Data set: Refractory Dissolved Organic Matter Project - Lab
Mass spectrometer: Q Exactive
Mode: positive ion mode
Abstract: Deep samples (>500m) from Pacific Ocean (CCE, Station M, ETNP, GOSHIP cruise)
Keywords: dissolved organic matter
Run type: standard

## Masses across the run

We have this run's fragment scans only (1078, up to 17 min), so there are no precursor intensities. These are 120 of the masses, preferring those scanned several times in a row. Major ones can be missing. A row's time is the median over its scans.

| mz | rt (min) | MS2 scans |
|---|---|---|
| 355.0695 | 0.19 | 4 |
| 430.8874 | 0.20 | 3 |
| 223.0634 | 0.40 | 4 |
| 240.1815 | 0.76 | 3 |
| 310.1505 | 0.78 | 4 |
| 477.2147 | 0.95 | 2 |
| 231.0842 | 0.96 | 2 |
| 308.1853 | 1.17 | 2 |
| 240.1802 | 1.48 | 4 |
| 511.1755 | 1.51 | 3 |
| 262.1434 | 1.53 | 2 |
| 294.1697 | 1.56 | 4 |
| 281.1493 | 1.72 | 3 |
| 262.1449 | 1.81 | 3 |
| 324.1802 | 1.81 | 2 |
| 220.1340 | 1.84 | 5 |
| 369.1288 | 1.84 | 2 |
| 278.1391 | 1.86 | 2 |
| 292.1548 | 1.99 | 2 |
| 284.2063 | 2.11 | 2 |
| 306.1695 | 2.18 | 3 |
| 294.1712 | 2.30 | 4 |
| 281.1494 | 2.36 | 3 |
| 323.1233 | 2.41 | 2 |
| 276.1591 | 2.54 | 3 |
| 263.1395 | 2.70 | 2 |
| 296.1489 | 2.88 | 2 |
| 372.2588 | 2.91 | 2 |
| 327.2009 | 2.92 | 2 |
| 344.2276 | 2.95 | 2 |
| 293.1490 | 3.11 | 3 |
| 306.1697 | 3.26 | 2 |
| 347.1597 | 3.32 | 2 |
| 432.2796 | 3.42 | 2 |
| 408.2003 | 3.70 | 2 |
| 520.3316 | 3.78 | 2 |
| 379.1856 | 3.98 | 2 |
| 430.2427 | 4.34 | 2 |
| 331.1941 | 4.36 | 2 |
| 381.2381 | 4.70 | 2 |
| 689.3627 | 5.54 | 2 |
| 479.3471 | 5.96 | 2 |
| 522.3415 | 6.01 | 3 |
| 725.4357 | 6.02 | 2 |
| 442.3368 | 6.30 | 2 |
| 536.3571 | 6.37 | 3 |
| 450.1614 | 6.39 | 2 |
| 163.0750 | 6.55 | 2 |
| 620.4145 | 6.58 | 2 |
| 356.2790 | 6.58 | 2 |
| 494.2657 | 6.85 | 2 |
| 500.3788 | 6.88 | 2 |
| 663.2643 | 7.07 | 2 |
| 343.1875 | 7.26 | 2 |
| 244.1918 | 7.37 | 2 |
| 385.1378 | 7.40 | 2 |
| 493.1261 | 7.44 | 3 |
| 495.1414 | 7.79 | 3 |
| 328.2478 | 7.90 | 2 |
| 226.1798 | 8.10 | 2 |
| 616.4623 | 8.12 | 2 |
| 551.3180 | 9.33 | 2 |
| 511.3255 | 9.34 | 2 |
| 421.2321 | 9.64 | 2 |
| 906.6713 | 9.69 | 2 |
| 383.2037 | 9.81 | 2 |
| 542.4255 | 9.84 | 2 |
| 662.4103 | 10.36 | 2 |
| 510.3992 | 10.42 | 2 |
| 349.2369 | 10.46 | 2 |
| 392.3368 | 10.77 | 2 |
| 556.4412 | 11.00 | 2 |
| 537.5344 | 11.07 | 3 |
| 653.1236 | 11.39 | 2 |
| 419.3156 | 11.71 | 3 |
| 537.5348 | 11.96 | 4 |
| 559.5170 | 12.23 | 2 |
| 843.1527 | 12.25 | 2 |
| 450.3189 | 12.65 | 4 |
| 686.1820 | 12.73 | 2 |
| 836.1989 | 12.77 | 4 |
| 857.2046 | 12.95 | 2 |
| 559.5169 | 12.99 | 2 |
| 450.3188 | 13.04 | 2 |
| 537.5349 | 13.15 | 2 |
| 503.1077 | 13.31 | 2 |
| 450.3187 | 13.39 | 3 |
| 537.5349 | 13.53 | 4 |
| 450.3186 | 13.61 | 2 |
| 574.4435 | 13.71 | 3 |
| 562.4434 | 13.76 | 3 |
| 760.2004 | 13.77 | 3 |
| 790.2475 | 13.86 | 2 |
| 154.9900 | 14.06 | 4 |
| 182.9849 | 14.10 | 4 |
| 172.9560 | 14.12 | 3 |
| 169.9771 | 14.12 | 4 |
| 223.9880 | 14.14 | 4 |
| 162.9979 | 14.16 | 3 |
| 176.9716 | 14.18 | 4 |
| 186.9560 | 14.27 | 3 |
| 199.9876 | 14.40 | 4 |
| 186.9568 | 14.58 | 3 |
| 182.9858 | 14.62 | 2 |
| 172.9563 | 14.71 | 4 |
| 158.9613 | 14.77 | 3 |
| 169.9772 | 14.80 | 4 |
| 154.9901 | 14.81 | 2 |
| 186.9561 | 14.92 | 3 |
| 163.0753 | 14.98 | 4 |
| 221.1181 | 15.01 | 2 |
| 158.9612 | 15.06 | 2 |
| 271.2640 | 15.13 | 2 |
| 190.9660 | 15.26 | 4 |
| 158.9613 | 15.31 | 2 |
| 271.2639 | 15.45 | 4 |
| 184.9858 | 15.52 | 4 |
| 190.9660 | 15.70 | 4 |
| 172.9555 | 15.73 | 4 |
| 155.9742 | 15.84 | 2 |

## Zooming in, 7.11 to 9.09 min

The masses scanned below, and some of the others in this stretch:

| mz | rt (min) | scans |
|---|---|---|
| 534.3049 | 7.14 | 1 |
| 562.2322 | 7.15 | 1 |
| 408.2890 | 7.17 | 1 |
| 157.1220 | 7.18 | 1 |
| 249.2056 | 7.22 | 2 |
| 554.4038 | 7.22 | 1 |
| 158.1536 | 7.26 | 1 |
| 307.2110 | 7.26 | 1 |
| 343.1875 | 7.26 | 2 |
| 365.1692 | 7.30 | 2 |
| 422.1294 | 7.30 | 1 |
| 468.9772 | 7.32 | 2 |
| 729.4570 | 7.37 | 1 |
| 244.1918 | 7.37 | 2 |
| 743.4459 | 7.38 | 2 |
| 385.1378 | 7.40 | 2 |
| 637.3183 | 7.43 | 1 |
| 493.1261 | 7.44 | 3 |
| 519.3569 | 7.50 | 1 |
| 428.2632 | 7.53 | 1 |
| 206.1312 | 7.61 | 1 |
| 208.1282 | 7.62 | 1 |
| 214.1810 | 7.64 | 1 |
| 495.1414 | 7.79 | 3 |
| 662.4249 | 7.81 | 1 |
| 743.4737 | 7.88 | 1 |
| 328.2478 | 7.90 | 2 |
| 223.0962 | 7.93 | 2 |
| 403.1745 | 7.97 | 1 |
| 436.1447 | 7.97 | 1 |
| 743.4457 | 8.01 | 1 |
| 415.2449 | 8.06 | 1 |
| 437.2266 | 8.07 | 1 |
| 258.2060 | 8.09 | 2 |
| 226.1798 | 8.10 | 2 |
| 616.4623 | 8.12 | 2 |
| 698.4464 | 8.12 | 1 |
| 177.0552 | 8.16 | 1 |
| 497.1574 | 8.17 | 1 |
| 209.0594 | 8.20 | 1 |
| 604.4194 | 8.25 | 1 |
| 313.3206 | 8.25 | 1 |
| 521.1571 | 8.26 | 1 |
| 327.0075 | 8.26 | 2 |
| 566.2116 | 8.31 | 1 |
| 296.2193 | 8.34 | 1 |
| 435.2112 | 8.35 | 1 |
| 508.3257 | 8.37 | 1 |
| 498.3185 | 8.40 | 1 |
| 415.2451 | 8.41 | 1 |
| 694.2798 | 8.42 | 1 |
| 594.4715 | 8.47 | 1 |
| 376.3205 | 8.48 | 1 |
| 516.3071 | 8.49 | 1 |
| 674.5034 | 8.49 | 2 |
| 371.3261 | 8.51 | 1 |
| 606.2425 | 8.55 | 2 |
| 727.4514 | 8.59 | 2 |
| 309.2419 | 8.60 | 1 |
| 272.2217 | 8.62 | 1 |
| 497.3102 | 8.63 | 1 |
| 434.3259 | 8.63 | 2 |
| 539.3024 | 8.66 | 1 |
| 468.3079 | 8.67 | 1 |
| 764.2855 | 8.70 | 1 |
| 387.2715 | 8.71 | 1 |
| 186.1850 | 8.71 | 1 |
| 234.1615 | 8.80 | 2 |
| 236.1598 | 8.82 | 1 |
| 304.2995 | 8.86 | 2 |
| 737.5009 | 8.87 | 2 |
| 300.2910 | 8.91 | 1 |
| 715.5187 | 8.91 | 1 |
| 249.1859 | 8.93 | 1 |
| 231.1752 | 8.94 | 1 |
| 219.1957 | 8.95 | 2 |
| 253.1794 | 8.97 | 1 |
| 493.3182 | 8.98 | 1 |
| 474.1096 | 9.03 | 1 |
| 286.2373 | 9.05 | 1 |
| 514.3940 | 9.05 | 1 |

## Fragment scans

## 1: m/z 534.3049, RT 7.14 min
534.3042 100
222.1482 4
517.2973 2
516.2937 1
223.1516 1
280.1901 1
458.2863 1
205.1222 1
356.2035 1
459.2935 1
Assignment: Losses from the precursor: H2O to 516.2937.

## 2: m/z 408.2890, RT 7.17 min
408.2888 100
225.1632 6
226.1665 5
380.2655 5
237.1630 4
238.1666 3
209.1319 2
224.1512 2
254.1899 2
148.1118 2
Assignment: Ion formula C27H38NO2+; adduct and structure open. Confidence 0.98.

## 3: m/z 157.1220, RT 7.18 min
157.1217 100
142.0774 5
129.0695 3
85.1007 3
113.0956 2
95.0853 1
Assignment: C9H17O2+; most likely C9H16O2 as [M+H]+. No structure assigned.

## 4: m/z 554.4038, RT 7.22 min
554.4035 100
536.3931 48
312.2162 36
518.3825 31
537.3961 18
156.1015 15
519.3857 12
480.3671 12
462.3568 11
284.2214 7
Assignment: C31H56NO7+; most likely C31H55NO7 as [M+H]+. No structure assigned. Confidence 0.75.

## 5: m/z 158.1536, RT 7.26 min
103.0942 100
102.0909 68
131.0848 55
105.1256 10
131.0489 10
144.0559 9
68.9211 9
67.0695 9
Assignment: C9H20NO+; most likely C9H19NO as [M+H]+. No structure assigned. Some main peaks are unassigned, so the spectrum may be mixed.

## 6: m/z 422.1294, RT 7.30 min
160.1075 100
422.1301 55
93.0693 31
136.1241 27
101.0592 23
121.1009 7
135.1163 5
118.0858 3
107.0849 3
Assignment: Candidate ion formulas, none certain: C20H25ClN3O3S+ 0.11. Small ions: 160.1075 C6H14N3O2+, 135.1163 C10H15+, 121.1009 C9H13+, 101.0592 C5H9O2+, 93.0693 C7H9+.

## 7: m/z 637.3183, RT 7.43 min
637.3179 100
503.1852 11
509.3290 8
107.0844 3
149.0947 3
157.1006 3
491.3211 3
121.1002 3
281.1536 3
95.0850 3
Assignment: Small ions: 157.1006 C12H13+, 95.0850 C7H11+.

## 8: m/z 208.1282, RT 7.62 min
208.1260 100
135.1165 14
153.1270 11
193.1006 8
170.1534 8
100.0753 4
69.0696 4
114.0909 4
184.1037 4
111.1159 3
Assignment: Small ions: 135.1165 C10H15+, 111.1159 C8H15+, 100.0753 C5H10NO+.

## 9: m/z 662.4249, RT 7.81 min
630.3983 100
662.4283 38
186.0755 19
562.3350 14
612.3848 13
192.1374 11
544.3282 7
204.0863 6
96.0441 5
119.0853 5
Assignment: Ion formula probably C37H60NO9+. Confidence 0.65.

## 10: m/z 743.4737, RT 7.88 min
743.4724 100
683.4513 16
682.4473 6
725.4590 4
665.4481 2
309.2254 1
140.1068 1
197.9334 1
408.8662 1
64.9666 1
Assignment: Losses from the precursor: C2H4O2 to 683.4513. Small ions: 140.1068 C8H14NO+.

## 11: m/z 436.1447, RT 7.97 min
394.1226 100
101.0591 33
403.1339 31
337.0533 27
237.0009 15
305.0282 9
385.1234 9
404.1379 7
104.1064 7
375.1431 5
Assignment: Small ions: 104.1064 C5H14NO+, 101.0591 C5H9O2+.

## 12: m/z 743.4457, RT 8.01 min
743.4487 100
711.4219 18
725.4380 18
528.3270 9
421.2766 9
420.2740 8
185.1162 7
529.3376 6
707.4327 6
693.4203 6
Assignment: No annotation.

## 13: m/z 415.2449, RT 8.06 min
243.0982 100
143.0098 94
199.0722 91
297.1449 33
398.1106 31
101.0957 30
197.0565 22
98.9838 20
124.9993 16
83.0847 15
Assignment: C18H40O8P+; most likely C18H39O8P as [M+H]+. No structure assigned. Confidence 0.96. Class: Organic phosphoric acids and derivatives.
Structure candidates for C18H39O8P [M+H]+, most likely first:
  0.24 bis(2-butoxyethyl) 2-(3-hydroxybutoxy)ethyl phosphate, CCCCOCCOP(=O)(OCCOCCCC)OCCOCCC(C)O
  0.10 bis(2-butoxyethyl) 2-(4-hydroxybutoxy)ethyl phosphate, CCCCOCCOP(=O)(OCCOCCCC)OCCOCCCCO
  0.05 bis(2-butoxyethyl) 2-(2-hydroxybutoxy)ethyl phosphate, CCCCOCCOP(=O)(OCCOCCCC)OCCOCC(O)CC (in silico)
  0.61 none of these

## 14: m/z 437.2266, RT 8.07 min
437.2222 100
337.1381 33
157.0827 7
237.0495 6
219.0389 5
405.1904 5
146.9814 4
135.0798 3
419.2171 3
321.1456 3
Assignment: Comes out with scan 13, and together they fit one molecule, C18H39O8P, as [M+H]+ there and [M+Na]+ here. Without that clue: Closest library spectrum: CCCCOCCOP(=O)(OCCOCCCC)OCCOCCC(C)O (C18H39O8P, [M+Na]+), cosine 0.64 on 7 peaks; too weak to name it. Small ions: 135.0798 C9H11O+.

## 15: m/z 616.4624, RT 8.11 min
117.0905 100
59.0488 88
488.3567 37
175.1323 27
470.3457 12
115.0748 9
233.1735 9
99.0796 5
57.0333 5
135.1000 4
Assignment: Likely PPG (10), CC(O)COC(C)COC(C)COC(C)COC(C)COC(C)COC(C)COC(C)COC(C)COC(C)CO (C30H62O11, [M+NH4]+). Confidence 0.86. Class: Organooxygen compounds.
Structure candidates for C30H62O11 [M+NH4]+, most likely first:
  0.86 PPG (10), CC(O)COC(C)COC(C)COC(C)COC(C)COC(C)COC(C)COC(C)COC(C)COC(C)CO
  0.04 CC(O)COC(C)COC(C)COC(C)COC(C)COCC(C)OCC(C)OCC(C)OCC(C)OCC(C)O
  0.10 none of these

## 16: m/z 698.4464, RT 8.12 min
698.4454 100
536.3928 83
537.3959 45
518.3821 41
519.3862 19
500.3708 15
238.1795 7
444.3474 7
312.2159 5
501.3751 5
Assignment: Losses from the precursor: C6H10O5 to 536.3928, C6H12O6 to 518.3821.

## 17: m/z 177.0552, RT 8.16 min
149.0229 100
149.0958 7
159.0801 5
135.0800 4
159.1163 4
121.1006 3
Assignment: [M+H-H2O]+ of C10H10O4; probably Monoethyl phthalate, CCOC(=O)c1ccccc1C(=O)O or a near isomer. Confidence 0.75.
Structure candidates for C10H10O4 [M+H-H2O]+, most likely first:
  0.32 Monoethyl phthalate, CCOC(=O)c1ccccc1C(=O)O
  0.68 none of these

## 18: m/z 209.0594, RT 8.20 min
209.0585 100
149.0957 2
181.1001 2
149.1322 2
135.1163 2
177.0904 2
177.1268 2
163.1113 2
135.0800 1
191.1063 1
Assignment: Small ions: 135.0800 C9H11O+.

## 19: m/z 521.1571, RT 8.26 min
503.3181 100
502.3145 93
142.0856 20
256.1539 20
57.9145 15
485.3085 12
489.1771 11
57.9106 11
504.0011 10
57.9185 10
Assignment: Small ions: 142.0856 C7H12NO2+.

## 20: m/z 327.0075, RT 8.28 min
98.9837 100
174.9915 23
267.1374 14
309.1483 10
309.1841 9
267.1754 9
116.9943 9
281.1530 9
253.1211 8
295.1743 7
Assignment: C9H19Cl3O4P+; most likely C9H18Cl3O4P as [M+H]+. No structure assigned. Confidence 0.83.
Structure candidates for C9H18Cl3O4P [M+H]+, most likely first:
  0.18 Tris(1-chloro-2-propyl)phosphate, CC(CCl)OP(=O)(OC(C)CCl)OC(C)CCl
  0.07 Tris(2-chloropropyl) phosphate, CC(Cl)COP(=O)(OCC(C)Cl)OCC(C)Cl
  0.75 none of these

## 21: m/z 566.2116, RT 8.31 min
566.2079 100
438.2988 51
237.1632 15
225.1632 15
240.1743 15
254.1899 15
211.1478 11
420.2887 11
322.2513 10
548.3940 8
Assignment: No annotation.

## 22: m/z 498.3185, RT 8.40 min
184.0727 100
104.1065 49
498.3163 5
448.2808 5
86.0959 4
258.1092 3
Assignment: Tentatively the lipid LPC 15:0;O (C23H48NO8P, [M+H]+). Confidence 0.88.

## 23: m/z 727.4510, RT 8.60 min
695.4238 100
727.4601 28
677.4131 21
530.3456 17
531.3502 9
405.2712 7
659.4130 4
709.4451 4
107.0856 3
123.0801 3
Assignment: Candidate ion formulas, none certain: C41H63N2O9+ 0.10. Losses from the precursor: CH4O to 695.4238.

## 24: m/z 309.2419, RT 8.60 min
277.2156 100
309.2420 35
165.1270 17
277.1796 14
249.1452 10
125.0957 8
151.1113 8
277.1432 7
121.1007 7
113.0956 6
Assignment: C19H33O3+; most likely C19H32O3 as [M+H]+. No structure assigned. Confidence 0.77.

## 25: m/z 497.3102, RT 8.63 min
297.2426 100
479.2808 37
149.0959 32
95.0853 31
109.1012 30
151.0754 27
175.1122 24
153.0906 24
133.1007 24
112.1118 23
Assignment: Ion formula probably C27H45O8+. Confidence 0.83.

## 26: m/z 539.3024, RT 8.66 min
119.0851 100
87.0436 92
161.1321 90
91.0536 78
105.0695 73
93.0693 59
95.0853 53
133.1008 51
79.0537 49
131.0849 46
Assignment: Candidate ion formulas, none certain: C29H47O7S+ 0.75. Small ions: 161.1321 C12H17+, 119.0851 C9H11+, 105.0695 C8H9+, 91.0536 C7H7+, 87.0436 C4H7O2+. Often a marker: 91.0536 (benzyl or tropylium); isomers are possible.

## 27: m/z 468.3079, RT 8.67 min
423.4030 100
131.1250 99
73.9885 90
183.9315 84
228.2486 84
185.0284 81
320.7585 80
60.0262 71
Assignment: Ion formula probably C22H47NO7P+.

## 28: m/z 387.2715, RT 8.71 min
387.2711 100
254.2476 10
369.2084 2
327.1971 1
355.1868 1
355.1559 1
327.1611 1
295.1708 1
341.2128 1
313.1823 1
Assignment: Ion formula C19H40NaO6+; adduct and structure open. This ion alone may not settle the call.

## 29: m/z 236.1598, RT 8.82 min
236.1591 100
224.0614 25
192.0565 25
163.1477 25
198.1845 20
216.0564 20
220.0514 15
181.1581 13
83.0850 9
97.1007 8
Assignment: Small ions: 163.1477 C12H19+, 97.1007 C7H13+, 83.0850 C6H11+.

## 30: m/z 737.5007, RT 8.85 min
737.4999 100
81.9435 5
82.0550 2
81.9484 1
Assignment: Ion formula C36H74NaO13+; adduct and structure open. This ion alone may not settle the call.

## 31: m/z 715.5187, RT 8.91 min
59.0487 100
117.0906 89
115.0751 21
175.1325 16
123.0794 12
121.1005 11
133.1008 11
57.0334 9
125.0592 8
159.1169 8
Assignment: Best structure, with high confidence: PPG (12), CC(O)COC(C)COC(C)COC(C)COC(C)COC(C)COC(C)COC(C)COC(C)COC(C)COC(C)COC(C)CO (C36H74O13, [M+H]+). Confidence 0.91. Class: Organooxygen compounds.
Structure candidates for C36H74O13 [M+H]+, most likely first:
  0.91 PPG (12), CC(O)COC(C)COC(C)COC(C)COC(C)COC(C)COC(C)COC(C)COC(C)COC(C)COC(C)COC(C)CO
  0.09 none of these

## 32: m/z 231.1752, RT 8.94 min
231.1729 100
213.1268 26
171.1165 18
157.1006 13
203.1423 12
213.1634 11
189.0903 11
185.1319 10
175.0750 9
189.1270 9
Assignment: Ion formula C16H23O+; adduct and structure open. Confidence 1.00.

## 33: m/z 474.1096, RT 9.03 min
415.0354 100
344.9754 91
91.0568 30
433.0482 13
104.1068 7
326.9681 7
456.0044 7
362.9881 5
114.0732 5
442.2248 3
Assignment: Losses from the precursor: C3H9N to 415.0354. Small ions: 104.1068 C5H14NO+.

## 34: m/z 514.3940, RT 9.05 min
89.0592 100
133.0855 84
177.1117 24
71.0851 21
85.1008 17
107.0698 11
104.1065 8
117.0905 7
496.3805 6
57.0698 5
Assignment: Small ions: 133.0855 C6H13O3+, 107.0698 C4H11O3+, 89.0592 C4H9O2+, 85.1008 C6H13+, 71.0851 C5H11+. Often a marker: 133.0855 (polyethylene glycol unit), 89.0592 (polyethylene glycol unit); isomers are possible.

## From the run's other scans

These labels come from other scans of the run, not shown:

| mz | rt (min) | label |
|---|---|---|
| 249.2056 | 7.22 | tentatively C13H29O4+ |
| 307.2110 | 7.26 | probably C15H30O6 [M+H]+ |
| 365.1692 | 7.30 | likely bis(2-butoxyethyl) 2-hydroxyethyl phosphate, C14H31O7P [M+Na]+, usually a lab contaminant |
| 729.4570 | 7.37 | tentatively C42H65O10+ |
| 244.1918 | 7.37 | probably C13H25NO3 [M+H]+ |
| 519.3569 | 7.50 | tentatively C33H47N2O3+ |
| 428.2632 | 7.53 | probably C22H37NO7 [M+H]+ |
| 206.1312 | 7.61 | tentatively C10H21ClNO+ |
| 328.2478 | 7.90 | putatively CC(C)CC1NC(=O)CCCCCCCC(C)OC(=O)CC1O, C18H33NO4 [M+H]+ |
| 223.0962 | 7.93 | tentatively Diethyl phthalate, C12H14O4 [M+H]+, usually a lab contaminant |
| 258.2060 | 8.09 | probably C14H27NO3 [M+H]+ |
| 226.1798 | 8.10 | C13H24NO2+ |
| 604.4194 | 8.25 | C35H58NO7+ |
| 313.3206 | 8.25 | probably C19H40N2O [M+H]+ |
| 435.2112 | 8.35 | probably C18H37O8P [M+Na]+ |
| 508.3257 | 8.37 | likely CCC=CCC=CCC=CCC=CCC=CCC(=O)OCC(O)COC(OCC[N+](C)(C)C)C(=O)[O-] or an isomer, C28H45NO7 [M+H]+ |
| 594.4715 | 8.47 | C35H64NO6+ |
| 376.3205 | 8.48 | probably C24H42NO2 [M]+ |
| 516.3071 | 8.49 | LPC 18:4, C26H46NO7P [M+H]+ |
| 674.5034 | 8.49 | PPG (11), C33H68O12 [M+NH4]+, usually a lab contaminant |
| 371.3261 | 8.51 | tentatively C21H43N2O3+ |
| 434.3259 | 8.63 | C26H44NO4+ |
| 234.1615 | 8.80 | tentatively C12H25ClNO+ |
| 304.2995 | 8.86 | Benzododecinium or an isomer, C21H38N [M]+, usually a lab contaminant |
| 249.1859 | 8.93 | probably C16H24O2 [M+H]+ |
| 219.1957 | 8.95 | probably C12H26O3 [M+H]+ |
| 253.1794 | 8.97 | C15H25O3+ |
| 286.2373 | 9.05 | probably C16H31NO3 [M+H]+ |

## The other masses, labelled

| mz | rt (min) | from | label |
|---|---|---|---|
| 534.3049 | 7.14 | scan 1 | unassigned |
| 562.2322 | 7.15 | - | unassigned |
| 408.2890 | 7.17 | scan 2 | C27H38NO2+ |
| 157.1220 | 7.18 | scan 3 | probably C9H16O2 [M+H]+ |
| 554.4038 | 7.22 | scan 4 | probably C31H55NO7 [M+H]+ |
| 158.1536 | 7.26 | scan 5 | probably C9H19NO [M+H]+ (the spectrum may be mixed) |
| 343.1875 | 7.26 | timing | probably [M+H]+ of the molecule that gives 365.1692 (likely bis(2-butoxyethyl) 2-hydroxyethyl phosphate), usually a lab contaminant |
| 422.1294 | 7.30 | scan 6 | unassigned |
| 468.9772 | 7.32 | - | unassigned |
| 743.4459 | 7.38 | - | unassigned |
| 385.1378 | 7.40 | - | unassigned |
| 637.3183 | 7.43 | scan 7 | unassigned |
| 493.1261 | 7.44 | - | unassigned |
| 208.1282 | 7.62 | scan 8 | unassigned |
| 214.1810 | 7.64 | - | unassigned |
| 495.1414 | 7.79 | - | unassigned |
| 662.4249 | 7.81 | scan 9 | tentatively C37H60NO9+ |
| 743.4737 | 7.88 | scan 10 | unassigned |
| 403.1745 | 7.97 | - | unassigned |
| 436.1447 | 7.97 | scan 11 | unassigned |
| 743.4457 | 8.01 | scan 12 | unassigned |
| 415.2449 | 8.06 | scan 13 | probably C18H39O8P [M+H]+ |
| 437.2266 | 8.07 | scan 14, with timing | probably [M+Na]+ of the molecule that gives 415.2449 (C18H39O8P) |
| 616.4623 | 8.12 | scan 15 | likely PPG (10), C30H62O11 [M+NH4]+, usually a lab contaminant |
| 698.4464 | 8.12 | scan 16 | unassigned |
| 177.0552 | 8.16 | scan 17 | likely Monoethyl phthalate or an isomer, C10H10O4 [M+H-H2O]+, usually a lab contaminant |
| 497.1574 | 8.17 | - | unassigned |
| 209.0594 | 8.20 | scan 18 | unassigned |
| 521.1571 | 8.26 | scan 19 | unassigned |
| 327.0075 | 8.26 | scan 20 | probably C9H18Cl3O4P [M+H]+ |
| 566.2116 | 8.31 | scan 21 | unassigned |
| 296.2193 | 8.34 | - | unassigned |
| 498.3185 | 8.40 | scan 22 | tentatively LPC 15:0;O, C23H48NO8P [M+H]+ |
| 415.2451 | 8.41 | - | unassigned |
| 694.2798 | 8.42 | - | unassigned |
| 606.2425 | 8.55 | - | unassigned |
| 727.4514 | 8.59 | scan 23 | unassigned |
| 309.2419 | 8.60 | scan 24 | probably C19H32O3 [M+H]+ |
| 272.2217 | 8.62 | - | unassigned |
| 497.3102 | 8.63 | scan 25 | tentatively C27H45O8+ |
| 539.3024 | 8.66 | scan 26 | unassigned |
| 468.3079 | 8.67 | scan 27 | tentatively C22H47NO7P+ |
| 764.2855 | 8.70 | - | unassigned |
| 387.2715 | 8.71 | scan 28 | probably C19H40NaO6+ |
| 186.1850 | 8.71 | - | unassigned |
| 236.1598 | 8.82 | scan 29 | unassigned |
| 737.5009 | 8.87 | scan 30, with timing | probably [M+Na]+ of the molecule that gives 715.5187 (PPG (12)), usually a lab contaminant |
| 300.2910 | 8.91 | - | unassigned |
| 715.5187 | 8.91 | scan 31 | PPG (12), C36H74O13 [M+H]+, usually a lab contaminant |
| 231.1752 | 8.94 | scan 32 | C16H23O+ |
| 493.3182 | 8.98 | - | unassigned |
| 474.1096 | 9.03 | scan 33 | unassigned |
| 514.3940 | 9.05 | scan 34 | unassigned |

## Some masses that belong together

- At 7.30 min, 2 masses probably come from one molecule, likely bis(2-butoxyethyl) 2-hydroxyethyl phosphate (C14H31O7P), usually a lab contaminant: 365.1692 [M+Na]+ and 343.1875 [M+H]+.
- At 8.06 min, 2 masses probably come from one molecule, C18H39O8P: 415.2449 [M+H]+ and 437.2266 [M+Na]+.
- At 8.91 min, 2 masses probably come from one molecule, PPG (12) (C36H74O13), usually a lab contaminant: 715.5187 [M+H]+ and 737.5009 [M+Na]+.